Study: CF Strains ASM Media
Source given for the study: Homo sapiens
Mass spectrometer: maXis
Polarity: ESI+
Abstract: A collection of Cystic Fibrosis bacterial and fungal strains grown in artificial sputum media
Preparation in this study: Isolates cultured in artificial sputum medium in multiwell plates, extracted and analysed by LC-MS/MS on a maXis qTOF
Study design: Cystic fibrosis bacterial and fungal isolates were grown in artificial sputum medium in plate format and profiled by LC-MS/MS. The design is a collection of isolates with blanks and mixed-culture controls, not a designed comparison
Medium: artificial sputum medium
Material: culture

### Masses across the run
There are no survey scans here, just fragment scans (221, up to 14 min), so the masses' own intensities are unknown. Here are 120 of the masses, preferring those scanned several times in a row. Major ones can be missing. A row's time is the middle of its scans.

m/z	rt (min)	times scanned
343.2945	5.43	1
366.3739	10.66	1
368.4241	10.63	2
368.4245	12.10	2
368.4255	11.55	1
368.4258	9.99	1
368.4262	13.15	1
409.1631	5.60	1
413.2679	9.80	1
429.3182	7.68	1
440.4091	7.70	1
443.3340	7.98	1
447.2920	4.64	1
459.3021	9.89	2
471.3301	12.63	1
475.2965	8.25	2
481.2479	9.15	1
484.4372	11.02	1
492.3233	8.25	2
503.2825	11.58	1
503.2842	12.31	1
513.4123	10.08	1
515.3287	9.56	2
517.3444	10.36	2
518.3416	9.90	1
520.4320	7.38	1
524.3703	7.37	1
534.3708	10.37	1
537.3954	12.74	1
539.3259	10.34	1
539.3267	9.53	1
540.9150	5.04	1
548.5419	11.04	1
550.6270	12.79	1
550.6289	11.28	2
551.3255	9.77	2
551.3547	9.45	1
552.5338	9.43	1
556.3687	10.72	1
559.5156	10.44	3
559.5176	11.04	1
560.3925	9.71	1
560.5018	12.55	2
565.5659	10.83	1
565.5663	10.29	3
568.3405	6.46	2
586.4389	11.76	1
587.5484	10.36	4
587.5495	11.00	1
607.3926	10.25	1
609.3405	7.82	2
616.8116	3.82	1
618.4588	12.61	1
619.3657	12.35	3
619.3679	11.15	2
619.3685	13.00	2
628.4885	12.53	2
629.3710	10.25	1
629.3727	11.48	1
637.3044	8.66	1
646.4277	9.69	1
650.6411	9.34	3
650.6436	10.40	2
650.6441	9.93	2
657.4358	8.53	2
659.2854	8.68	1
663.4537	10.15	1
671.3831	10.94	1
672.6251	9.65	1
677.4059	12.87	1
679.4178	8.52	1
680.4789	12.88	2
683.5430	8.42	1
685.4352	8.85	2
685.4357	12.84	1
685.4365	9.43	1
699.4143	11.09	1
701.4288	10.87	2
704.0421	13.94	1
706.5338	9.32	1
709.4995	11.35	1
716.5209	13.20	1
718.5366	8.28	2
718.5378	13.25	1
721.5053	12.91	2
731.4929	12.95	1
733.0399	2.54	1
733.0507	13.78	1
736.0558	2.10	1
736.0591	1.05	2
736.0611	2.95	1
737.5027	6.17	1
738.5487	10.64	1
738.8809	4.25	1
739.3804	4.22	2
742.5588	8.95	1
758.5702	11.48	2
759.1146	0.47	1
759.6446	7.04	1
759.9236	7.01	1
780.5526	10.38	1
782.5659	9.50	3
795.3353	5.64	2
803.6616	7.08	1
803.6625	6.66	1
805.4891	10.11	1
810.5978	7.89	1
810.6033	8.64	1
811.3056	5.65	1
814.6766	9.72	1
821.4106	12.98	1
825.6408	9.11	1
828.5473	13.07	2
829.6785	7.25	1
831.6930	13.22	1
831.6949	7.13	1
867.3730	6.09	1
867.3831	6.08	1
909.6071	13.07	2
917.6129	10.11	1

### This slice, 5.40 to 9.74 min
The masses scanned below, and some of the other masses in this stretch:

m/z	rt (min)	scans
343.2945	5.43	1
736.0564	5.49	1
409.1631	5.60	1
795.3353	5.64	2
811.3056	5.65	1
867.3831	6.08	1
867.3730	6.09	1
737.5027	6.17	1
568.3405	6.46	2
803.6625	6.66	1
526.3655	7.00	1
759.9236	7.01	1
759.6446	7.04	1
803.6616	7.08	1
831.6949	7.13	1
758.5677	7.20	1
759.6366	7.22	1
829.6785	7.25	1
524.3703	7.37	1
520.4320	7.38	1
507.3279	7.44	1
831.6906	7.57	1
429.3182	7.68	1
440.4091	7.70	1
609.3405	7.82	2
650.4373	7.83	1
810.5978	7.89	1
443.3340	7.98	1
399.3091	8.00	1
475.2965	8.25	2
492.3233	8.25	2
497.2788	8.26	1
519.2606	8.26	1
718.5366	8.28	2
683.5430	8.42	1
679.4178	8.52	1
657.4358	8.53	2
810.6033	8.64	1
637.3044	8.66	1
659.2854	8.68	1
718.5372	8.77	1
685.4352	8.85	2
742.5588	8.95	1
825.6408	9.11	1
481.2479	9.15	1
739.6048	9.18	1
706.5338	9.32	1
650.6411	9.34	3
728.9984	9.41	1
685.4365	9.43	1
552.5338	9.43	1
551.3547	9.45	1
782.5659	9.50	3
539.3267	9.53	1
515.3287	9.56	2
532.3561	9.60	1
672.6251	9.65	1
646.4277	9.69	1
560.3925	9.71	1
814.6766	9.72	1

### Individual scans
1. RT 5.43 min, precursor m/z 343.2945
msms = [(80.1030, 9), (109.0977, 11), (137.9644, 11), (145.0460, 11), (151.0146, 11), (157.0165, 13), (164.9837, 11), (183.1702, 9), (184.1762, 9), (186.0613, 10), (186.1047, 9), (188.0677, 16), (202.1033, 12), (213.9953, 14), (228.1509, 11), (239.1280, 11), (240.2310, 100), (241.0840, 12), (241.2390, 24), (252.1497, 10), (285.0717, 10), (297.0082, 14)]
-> Ion formula probably C19H39N2O3+.

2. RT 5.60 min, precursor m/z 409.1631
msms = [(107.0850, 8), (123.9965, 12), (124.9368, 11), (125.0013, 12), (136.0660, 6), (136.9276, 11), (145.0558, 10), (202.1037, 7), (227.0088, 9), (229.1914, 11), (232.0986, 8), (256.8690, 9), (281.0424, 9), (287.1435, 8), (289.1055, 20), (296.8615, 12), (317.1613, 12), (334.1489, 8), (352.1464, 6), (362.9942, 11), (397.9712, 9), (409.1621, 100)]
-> Ion formula probably C22H26NaO6+. A better scan would help confirm this.

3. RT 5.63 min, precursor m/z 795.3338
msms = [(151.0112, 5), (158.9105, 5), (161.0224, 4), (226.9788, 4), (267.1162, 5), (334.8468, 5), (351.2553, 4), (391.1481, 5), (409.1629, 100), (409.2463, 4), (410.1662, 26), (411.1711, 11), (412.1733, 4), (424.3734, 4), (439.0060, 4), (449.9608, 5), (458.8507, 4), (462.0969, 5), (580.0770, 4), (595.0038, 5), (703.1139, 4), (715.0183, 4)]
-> Ion formula probably C44H52NaO12+. This ion alone may not settle the call. Confidence 0.66.
Peak formulas, by exact mass:
  m/z 161.0224 C9H5O3+
  m/z 409.2463 C19H37O9+

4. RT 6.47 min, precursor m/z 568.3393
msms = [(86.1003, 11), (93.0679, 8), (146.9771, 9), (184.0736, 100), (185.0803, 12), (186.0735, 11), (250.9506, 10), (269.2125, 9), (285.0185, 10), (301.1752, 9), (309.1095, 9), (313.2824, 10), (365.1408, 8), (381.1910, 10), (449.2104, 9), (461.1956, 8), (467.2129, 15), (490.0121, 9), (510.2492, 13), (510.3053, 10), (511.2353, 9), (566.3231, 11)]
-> Ion formula probably C30H51NO7P+. Confidence 0.60. Class: Glycerophospholipids.
Peak formulas, by exact mass:
  m/z 184.0736 C5H15NO4P+
  m/z 185.0803 C9H13O4+
  m/z 269.2125 C16H29O3+
  m/z 301.1752 C12H30O6P+
  m/z 309.1095 C12H22O7P+

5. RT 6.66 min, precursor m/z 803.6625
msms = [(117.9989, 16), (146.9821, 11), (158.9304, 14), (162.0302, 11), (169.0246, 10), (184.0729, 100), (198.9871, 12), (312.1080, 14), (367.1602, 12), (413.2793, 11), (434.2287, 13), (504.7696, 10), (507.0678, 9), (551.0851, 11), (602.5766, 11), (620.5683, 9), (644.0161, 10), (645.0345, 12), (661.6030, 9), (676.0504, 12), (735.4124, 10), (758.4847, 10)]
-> Ion formula probably C45H92N2O7P+.
Peak formulas, by exact mass:
  m/z 162.0302 C5H9NO3P+
  m/z 169.0246 C6H5N2O4+
  m/z 184.0729 C5H15NO4P+
  m/z 434.2287 C20H37NO7P+

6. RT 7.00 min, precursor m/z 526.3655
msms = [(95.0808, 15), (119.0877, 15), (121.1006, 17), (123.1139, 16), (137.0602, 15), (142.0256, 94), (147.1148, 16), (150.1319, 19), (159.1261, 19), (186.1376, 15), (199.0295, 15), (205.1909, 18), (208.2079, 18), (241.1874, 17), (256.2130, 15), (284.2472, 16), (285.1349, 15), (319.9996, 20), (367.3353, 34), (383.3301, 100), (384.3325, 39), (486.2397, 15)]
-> No annotation.

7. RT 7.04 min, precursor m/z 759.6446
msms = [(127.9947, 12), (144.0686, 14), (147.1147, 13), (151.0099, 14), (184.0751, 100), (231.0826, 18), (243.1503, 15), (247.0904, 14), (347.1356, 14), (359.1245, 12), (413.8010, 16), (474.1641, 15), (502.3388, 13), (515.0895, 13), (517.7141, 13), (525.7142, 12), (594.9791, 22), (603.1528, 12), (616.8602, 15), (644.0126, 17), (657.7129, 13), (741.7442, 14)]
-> Ion formula probably C43H88N2O6P+. A better scan would help confirm this.

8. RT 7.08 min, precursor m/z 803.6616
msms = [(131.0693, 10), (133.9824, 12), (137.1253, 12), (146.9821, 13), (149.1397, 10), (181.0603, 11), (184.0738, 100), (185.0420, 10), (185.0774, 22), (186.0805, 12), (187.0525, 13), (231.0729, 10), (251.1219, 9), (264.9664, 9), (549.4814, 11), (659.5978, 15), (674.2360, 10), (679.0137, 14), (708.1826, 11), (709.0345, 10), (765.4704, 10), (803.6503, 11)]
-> Likely the lipid SM 40:1;O3 (C45H91N2O7P, [M+H]+). A better scan would help confirm this. Confidence 0.70.
Peak formulas, by exact mass:
  m/z 131.0693 C6H11O3+
  m/z 181.0603 C8H9N2O3+
  m/z 184.0738 C5H15NO4P+
  m/z 187.0525 C8H12O3P+
  m/z 231.0729 C5H16N2O6P+

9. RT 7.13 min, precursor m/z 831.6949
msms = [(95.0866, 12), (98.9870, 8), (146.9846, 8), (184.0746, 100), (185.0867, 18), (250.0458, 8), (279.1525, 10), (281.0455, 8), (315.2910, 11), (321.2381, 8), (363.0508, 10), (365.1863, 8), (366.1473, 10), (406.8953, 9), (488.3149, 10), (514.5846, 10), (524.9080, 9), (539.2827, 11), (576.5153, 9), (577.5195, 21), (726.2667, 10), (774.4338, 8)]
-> A weak lead: SM 42:0;O4, C47H97N2O8P, [M+H-H2O]+. Confidence 0.65.
Peak formulas, by exact mass:
  m/z 95.0866 C7H11+
  m/z 146.9846 C4H4O4P+
  m/z 250.0458 C8H13NO6P+

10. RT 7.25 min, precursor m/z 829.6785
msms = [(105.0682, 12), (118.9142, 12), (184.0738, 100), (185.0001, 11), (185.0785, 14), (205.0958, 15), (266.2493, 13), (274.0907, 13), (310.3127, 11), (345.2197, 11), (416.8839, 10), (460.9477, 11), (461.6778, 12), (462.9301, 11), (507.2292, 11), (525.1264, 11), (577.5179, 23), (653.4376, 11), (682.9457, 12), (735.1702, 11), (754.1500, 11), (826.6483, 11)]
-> Ion formula probably C47H94N2O7P+. A better scan would help confirm this.

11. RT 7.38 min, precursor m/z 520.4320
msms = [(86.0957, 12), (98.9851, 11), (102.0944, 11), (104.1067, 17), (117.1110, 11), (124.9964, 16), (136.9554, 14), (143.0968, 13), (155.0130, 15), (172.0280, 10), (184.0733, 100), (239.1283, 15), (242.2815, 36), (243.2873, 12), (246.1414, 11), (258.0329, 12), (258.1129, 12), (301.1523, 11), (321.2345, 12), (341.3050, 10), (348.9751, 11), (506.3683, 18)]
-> Fragments with one fitting formula: 104.1067 C5H14NO+, 86.0957 C5H12N+. Often a marker: 104.1067 (choline); isomers are possible.

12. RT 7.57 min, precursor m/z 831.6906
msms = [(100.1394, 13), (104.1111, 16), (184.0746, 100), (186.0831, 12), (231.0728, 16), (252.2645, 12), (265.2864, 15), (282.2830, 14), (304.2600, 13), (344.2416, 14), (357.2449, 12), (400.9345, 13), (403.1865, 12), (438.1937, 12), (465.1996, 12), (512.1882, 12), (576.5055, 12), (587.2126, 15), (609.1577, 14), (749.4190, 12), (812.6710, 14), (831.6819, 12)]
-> Ion formula probably C47H96N2O7P+. A better scan would help confirm this.

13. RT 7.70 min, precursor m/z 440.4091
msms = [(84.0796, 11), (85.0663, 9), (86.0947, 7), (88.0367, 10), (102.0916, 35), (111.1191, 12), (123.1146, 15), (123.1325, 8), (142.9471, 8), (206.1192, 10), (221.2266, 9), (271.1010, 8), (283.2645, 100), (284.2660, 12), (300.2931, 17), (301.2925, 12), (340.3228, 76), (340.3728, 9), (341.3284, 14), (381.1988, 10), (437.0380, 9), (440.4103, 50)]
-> Ion formula probably C27H54NO3+. Confidence 0.62.
Peak formulas, by exact mass:
  m/z 84.0796 C5H10N+
  m/z 102.0916 C5H12NO+
  m/z 221.2266 C16H29+
  m/z 283.2645 C18H35O2+
  m/z 340.3228 C21H42NO2+
  m/z 440.4103 C27H54NO3+ precursor

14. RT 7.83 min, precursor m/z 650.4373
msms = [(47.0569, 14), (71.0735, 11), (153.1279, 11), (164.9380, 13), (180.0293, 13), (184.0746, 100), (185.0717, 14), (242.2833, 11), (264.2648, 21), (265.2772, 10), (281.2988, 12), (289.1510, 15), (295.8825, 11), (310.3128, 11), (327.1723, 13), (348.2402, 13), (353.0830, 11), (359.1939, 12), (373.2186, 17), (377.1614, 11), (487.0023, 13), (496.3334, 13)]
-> A weak lead: PC 25:1;O, C33H64NO9P, [M+H]+. A better scan would help confirm this. Confidence 0.69.
Peak formulas, by exact mass:
  m/z 153.1279 C10H17O+
  m/z 180.0293 C8H6NO4+
  m/z 242.2833 C16H36N+
  m/z 310.3128 C20H40NO+
  m/z 348.2402 C17H34NO6+

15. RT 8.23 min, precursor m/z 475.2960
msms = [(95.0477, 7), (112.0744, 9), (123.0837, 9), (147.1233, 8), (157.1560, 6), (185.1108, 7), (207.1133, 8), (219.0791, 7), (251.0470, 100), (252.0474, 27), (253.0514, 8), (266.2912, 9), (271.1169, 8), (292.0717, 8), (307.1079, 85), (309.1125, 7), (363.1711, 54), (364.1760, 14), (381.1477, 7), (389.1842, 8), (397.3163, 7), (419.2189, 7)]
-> Ion formula probably C28H44O4P+. A better scan would help confirm this. Confidence 0.85.
Possible structures for C28H43O4P [M+H]+ (probability):
  CC(C)(C)CC(C)(C)c1ccc(OP(=O)(O)Oc2ccc(C(C)(C)CC(C)(C)C)cc2)cc1, p=15%
  bis(4-tert-butylphenyl) 2-ethylhexyl phosphate, CCCCC(CC)COP(=O)(Oc1ccc(C(C)(C)C)cc1)Oc1ccc(C(C)(C)C)cc1, p=13%
  something else, p=72%
Peak formulas, by exact mass:
  m/z 207.1133 C9H20O3P+
  m/z 251.0470 C12H12O4P+
  m/z 307.1079 C16H20O4P+
  m/z 363.1711 C20H28O4P+

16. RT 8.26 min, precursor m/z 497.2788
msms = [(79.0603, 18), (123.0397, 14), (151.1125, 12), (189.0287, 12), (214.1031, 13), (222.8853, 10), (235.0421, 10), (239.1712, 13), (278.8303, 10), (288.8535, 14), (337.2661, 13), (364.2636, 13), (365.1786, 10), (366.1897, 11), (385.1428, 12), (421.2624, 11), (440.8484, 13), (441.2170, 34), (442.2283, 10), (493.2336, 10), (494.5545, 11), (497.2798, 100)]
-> Ion formula probably C28H43NaO4P+. This ion alone may not settle the call.

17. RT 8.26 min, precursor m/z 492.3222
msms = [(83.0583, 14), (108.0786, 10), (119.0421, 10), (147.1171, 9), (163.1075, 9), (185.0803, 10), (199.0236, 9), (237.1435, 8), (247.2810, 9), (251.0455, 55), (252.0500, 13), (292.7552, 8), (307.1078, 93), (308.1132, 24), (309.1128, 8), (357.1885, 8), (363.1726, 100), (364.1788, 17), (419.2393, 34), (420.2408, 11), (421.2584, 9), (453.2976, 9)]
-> Ion formula probably C30H42N3O3+. Confidence 0.61.
Peak formulas, by exact mass:
  m/z 147.1171 C11H15+
  m/z 163.1075 C6H15N2O3+
  m/z 307.1078 C18H15N2O3+
  m/z 363.1726 C22H23N2O3+

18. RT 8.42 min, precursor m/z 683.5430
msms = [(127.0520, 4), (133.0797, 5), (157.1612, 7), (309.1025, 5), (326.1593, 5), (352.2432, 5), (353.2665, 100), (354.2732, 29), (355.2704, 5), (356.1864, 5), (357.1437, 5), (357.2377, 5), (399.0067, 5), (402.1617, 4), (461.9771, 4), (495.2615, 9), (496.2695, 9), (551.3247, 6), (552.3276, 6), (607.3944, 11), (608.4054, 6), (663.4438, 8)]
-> Composition C38H76NaO8+; not identified further. A better scan would help confirm this. Confidence 0.92.

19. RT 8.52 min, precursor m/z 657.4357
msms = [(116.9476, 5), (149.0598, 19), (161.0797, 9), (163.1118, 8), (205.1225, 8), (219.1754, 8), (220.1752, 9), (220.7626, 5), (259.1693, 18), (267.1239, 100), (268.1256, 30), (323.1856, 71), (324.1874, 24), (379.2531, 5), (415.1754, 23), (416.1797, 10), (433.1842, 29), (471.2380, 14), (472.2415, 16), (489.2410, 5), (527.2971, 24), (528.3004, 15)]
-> [M+H]+ of C39H60O8; best candidate, uncertain: CC(C)(C)c1cc(CCC(=O)OCC(CO)(CO)COC(=O)CCc2cc(C(C)(C)C)c(O)c(C(C)(C)C)c2)cc(C(C)(C)C)c1O. Confidence 0.63. Class: Benzene and substituted derivatives.
Possible structures for C39H60O8 [M+H]+ (probability):
  CC(C)(C)c1cc(CCC(=O)OCC(CO)(CO)COC(=O)CCc2cc(C(C)(C)C)c(O)c(C(C)(C)C)c2)cc(C(C)(C)C)c1O, p=63%
  CC(C)(C)c1cc(CCC(=O)OCC(C)(COC(=O)CCc2cc(C(C)(C)C)c(O)c(C(C)(C)C)c2)C(O)O)cc(C(C)(C)C)c1O, p=7%
  something else, p=30%
Peak formulas, by exact mass:
  m/z 149.0598 C9H9O2+
  m/z 161.0797 C7H13O4+
  m/z 163.1118 C11H15O+
  m/z 205.1225 C13H17O2+
  m/z 219.1754 C15H23O+
  m/z 259.1693 C17H23O2+
  m/z 267.1239 C14H19O5+
  m/z 323.1856 C18H27O5+
  m/z 415.1754 C23H27O7+
  m/z 433.1842 C23H29O8+
  m/z 471.2380 C27H35O7+
  m/z 527.2971 C31H43O7+

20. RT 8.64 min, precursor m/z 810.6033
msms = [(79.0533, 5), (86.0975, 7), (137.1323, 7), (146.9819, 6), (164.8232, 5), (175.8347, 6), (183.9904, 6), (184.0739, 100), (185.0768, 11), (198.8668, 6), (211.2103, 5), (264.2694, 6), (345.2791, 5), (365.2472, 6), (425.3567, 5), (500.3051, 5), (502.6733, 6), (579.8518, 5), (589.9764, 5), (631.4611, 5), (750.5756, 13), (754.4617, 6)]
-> Likely formula C46H84NO8P ([M+H]+, ion C46H85NO8P+). Confidence 0.83. Class: Glycerophospholipids.
Peak formulas, by exact mass:
  m/z 79.0533 C6H7+
  m/z 86.0975 C5H12N+
  m/z 137.1323 C10H17+
  m/z 184.0739 C5H15NO4P+
  m/z 264.2694 C18H34N+
  m/z 345.2791 C23H37O2+
  m/z 750.5756 C44H81NO6P+ (loss of C2H4O2)

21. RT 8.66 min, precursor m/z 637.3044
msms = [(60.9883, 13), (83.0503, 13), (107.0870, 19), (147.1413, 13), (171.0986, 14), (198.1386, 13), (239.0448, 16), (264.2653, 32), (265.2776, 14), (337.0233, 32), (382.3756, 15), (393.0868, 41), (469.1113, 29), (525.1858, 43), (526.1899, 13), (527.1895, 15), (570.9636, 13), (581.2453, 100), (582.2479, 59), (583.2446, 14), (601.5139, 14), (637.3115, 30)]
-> Ion formula probably C23H46N6NaO13+. A better scan would help confirm this. Confidence 0.84.
Peak formulas, by exact mass:
  m/z 83.0503 C5H7O+
  m/z 264.2653 C16H35NNa+
  m/z 469.1113 C11H22N6NaO13+
  m/z 527.1895 C15H32N6NaO13+

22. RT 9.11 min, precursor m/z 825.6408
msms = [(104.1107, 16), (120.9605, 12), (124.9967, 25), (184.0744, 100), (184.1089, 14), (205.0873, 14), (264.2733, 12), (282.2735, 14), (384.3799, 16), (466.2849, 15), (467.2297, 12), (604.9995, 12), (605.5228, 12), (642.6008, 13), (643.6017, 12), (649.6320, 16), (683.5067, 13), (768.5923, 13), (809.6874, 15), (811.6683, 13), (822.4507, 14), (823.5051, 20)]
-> Ion formula probably C45H91N2NaO7P+. This ion alone may not settle the call. Confidence 0.56.
Peak formulas, by exact mass:
  m/z 124.9967 C2H2N2NaO3+
  m/z 683.5067 C36H73N2NaO6P+
  m/z 768.5923 C42H84NNaO7P+ (loss of C3H7N)

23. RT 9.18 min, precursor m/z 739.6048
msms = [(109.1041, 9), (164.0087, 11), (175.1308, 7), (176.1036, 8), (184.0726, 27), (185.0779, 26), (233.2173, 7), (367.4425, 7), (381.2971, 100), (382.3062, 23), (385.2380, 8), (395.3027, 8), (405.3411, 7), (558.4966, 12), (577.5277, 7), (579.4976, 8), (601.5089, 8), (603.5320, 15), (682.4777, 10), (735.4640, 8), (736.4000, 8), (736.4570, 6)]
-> Composition C42H84NaO8+; not identified further. A better scan would help confirm this. Confidence 0.94.
Peak formulas, by exact mass:
  m/z 185.0779 C7H14NaO4+
  m/z 395.3027 C20H43O7+
  m/z 579.4976 C34H68NaO5+
  m/z 601.5089 C35H69O7+

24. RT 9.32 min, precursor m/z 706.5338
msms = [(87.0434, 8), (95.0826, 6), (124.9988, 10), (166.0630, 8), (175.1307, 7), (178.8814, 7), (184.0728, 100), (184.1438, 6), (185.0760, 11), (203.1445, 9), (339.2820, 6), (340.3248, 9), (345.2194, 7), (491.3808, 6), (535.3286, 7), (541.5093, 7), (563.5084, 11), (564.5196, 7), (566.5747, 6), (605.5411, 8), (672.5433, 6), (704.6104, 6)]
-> A weak lead: PC 30:0, C38H76NO8P, [M+H]+. Confidence 0.58.
Peak formulas, by exact mass:
  m/z 87.0434 C4H7O2+
  m/z 124.9988 C2H6O4P+
  m/z 166.0630 C5H13NO3P+
  m/z 184.0728 C5H15NO4P+
  m/z 203.1445 C14H19O+
  m/z 563.5084 C36H67O4+

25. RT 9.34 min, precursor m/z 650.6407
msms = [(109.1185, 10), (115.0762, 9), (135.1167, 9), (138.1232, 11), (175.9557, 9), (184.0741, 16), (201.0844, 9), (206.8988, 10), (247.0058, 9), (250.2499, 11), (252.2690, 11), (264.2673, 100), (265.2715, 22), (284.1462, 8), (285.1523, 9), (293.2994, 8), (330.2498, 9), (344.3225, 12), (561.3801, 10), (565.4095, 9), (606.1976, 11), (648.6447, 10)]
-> A weak lead: Cer 42:1;O2, C42H83NO3, [M+H]+. Confidence 0.58.
Peak formulas, by exact mass:
  m/z 115.0762 C6H11O2+
  m/z 135.1167 C10H15+
  m/z 252.2690 C17H34N+
  m/z 264.2673 C18H34N+

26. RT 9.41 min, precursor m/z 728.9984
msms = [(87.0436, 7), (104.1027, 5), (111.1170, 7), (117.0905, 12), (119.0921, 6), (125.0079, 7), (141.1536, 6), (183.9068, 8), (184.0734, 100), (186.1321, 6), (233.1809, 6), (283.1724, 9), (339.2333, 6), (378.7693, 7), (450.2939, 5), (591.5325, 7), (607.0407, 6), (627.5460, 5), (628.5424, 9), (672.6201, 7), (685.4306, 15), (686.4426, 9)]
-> Fragments with one fitting formula: 111.1170 C8H15+, 87.0436 C4H7O2+.

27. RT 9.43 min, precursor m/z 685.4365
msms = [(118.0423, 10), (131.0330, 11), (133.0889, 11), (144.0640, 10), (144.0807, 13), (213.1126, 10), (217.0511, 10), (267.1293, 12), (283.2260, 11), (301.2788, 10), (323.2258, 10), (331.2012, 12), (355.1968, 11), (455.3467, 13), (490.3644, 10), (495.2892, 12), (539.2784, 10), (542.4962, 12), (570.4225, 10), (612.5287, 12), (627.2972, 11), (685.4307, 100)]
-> Ion formula probably C42H63NaO4P+. This ion alone may not settle the call.

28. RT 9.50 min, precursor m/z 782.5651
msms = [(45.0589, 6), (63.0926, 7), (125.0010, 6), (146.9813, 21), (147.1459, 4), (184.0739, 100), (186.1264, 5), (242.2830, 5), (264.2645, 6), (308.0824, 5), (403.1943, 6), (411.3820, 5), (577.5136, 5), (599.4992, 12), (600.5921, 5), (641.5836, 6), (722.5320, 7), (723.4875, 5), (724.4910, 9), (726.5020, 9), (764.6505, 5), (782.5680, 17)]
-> Ion formula probably C42H82NNaO8P+. Confidence 0.87. Class: Glycerophospholipids.
Peak formulas, by exact mass:
  m/z 146.9813 C2H5NaO4P+
  m/z 242.2830 C16H36N+
  m/z 264.2645 C16H35NNa+
  m/z 411.3820 C26H51O3+
  m/z 600.5921 C37H78NO4+
  m/z 641.5836 C41H78NaO3+
  m/z 723.4875 C39H73NaO8P+ (loss of C3H9N)
  m/z 724.4910 C38H72NNaO8P+ (loss of C4H10)
  m/z 726.5020 C38H74NNaO8P+ (loss of C4H8)
  m/z 782.5680 C42H82NNaO8P+ precursor

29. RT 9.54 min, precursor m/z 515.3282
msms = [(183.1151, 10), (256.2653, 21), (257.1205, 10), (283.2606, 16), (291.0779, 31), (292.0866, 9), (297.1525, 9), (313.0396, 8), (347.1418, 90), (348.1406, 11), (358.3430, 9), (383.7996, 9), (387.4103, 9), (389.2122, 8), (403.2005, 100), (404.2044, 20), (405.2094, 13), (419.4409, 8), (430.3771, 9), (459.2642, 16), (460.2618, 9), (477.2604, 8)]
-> Ion formula probably C31H48O4P+. Confidence 0.60.
Peak formulas, by exact mass:
  m/z 183.1151 C7H20O3P+
  m/z 291.0779 C15H16O4P+
  m/z 347.1418 C19H24O4P+
  m/z 403.2005 C23H32O4P+
  m/z 459.2642 C27H40O4P+ (loss of C4H8)

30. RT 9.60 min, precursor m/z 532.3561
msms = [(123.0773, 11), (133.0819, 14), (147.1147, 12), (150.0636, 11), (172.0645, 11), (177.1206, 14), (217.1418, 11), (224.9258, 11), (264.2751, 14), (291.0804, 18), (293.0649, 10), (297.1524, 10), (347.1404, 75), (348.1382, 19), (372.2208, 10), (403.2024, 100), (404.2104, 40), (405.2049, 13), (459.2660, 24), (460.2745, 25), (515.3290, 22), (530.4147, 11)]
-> Ion formula probably C33H46N3O3+. A better scan would help confirm this. Confidence 0.84.
Peak formulas, by exact mass:
  m/z 123.0773 C3H11N2O3+
  m/z 347.1404 C21H19N2O3+
  m/z 403.2024 C25H27N2O3+
  m/z 459.2660 C29H35N2O3+ (loss of C4H11N)
  m/z 515.3290 C33H43N2O3+ (loss of NH3)

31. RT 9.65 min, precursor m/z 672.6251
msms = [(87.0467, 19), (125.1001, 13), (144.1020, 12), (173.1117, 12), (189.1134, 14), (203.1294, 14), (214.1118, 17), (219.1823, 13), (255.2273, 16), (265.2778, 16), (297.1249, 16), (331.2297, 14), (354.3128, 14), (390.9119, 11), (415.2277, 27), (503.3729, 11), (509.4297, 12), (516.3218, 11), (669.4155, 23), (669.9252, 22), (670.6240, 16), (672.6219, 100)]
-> Ion formula probably C42H83NNaO3+. This ion alone may not settle the call. Some main peaks are unassigned, so the spectrum may be mixed.

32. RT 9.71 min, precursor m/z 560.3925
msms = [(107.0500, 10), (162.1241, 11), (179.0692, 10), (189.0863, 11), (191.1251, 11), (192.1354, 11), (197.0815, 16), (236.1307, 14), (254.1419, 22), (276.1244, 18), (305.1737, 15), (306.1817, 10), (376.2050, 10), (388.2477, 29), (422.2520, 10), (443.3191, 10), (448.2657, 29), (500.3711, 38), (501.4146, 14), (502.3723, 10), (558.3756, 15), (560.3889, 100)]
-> Likely formula C31H55NO6 ([M+Na]+, ion C31H55NNaO6+). A better scan would help confirm this. Confidence 0.78.
Peak formulas, by exact mass:
  m/z 107.0500 C7H7O+
  m/z 162.1241 C9H17NNa+
  m/z 192.1354 C10H19NNaO+
  m/z 197.0815 C10H13O4+
  m/z 276.1244 C15H18NO4+
  m/z 388.2477 C21H35NNaO4+
  m/z 443.3191 C28H43O4+
  m/z 448.2657 C23H39NNaO6+
  m/z 500.3711 C29H51NNaO4+ (loss of C2H4O2)
  m/z 560.3889 C31H55NNaO6+ precursor

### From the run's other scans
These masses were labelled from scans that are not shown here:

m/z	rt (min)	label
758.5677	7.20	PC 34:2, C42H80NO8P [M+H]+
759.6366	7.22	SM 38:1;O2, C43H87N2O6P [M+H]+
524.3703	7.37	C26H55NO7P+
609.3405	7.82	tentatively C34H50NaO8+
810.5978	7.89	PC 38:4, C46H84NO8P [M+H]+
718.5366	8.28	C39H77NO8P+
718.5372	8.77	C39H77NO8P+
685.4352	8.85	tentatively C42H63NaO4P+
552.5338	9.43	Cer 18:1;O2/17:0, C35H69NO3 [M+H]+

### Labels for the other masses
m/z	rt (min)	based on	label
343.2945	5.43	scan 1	tentatively C19H39N2O3+
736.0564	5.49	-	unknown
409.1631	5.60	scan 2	tentatively C22H26NaO6+
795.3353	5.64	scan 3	tentatively C44H52NaO12+
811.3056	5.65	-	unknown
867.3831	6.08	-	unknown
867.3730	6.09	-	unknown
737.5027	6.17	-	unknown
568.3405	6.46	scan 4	tentatively C30H51NO7P+
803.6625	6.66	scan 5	tentatively C45H92N2O7P+
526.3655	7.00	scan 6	unknown
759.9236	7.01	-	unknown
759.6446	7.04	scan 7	tentatively C43H88N2O6P+
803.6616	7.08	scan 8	likely SM 40:1;O3, C45H91N2O7P [M+H]+
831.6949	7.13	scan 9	tentatively SM 42:0;O4, C47H97N2O8P [M+H-H2O]+
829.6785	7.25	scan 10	tentatively C47H94N2O7P+
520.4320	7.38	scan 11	unknown
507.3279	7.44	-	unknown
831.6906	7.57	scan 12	tentatively C47H96N2O7P+
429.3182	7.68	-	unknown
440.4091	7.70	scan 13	tentatively C27H54NO3+
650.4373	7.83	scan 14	tentatively PC 25:1;O, C33H64NO9P [M+H]+
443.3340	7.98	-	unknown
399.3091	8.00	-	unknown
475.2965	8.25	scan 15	tentatively C28H44O4P+
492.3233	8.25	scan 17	tentatively C30H42N3O3+
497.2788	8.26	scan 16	tentatively C28H43NaO4P+
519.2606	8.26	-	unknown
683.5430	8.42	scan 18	probably C38H76NaO8+
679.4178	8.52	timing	probably [M+Na]+ of the molecule that gives 657.4358 (C39H60O8), usually a lab contaminant
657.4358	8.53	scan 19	tentatively CC(C)(C)c1cc(CCC(=O)OCC(CO)(CO)COC(=O)CCc2cc(C(C)(C)C)c(O)c(C(C)(C)C)c2)cc(C(C)(C)C)c1O, C39H60O8 [M+H]+, usually a lab contaminant
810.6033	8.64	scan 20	probably C46H84NO8P [M+H]+
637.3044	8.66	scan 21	tentatively C23H46N6NaO13+
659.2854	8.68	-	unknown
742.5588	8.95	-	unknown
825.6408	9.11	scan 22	tentatively C45H91N2NaO7P+
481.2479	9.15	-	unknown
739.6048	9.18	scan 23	probably C42H84NaO8+
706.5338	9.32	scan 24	tentatively PC 30:0, C38H76NO8P [M+H]+
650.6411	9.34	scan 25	tentatively Cer 42:1;O2, C42H83NO3 [M+H]+
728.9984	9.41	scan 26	unknown
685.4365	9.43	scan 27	tentatively C42H63NaO4P+
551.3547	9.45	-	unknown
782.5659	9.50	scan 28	tentatively C42H82NNaO8P+
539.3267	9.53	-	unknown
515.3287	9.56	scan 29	tentatively C31H48O4P+
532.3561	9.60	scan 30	tentatively C33H46N3O3+
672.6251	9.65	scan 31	tentatively C42H83NNaO3+ (the spectrum may be mixed)
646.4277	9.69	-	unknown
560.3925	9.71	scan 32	probably C31H55NO6 [M+Na]+
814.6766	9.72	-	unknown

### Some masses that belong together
- At 8.53 min, 2 masses probably come from one molecule, tentatively CC(C)(C)c1cc(CCC(=O)OCC(CO)(CO)COC(=O)CCc2cc(C(C)(C)C)c(O)c(C(C)(C)C)c2)cc(C(C)(C)C)c1O (C39H60O8), usually a lab contaminant: 657.4358 [M+H]+ and 679.4178 [M+Na]+.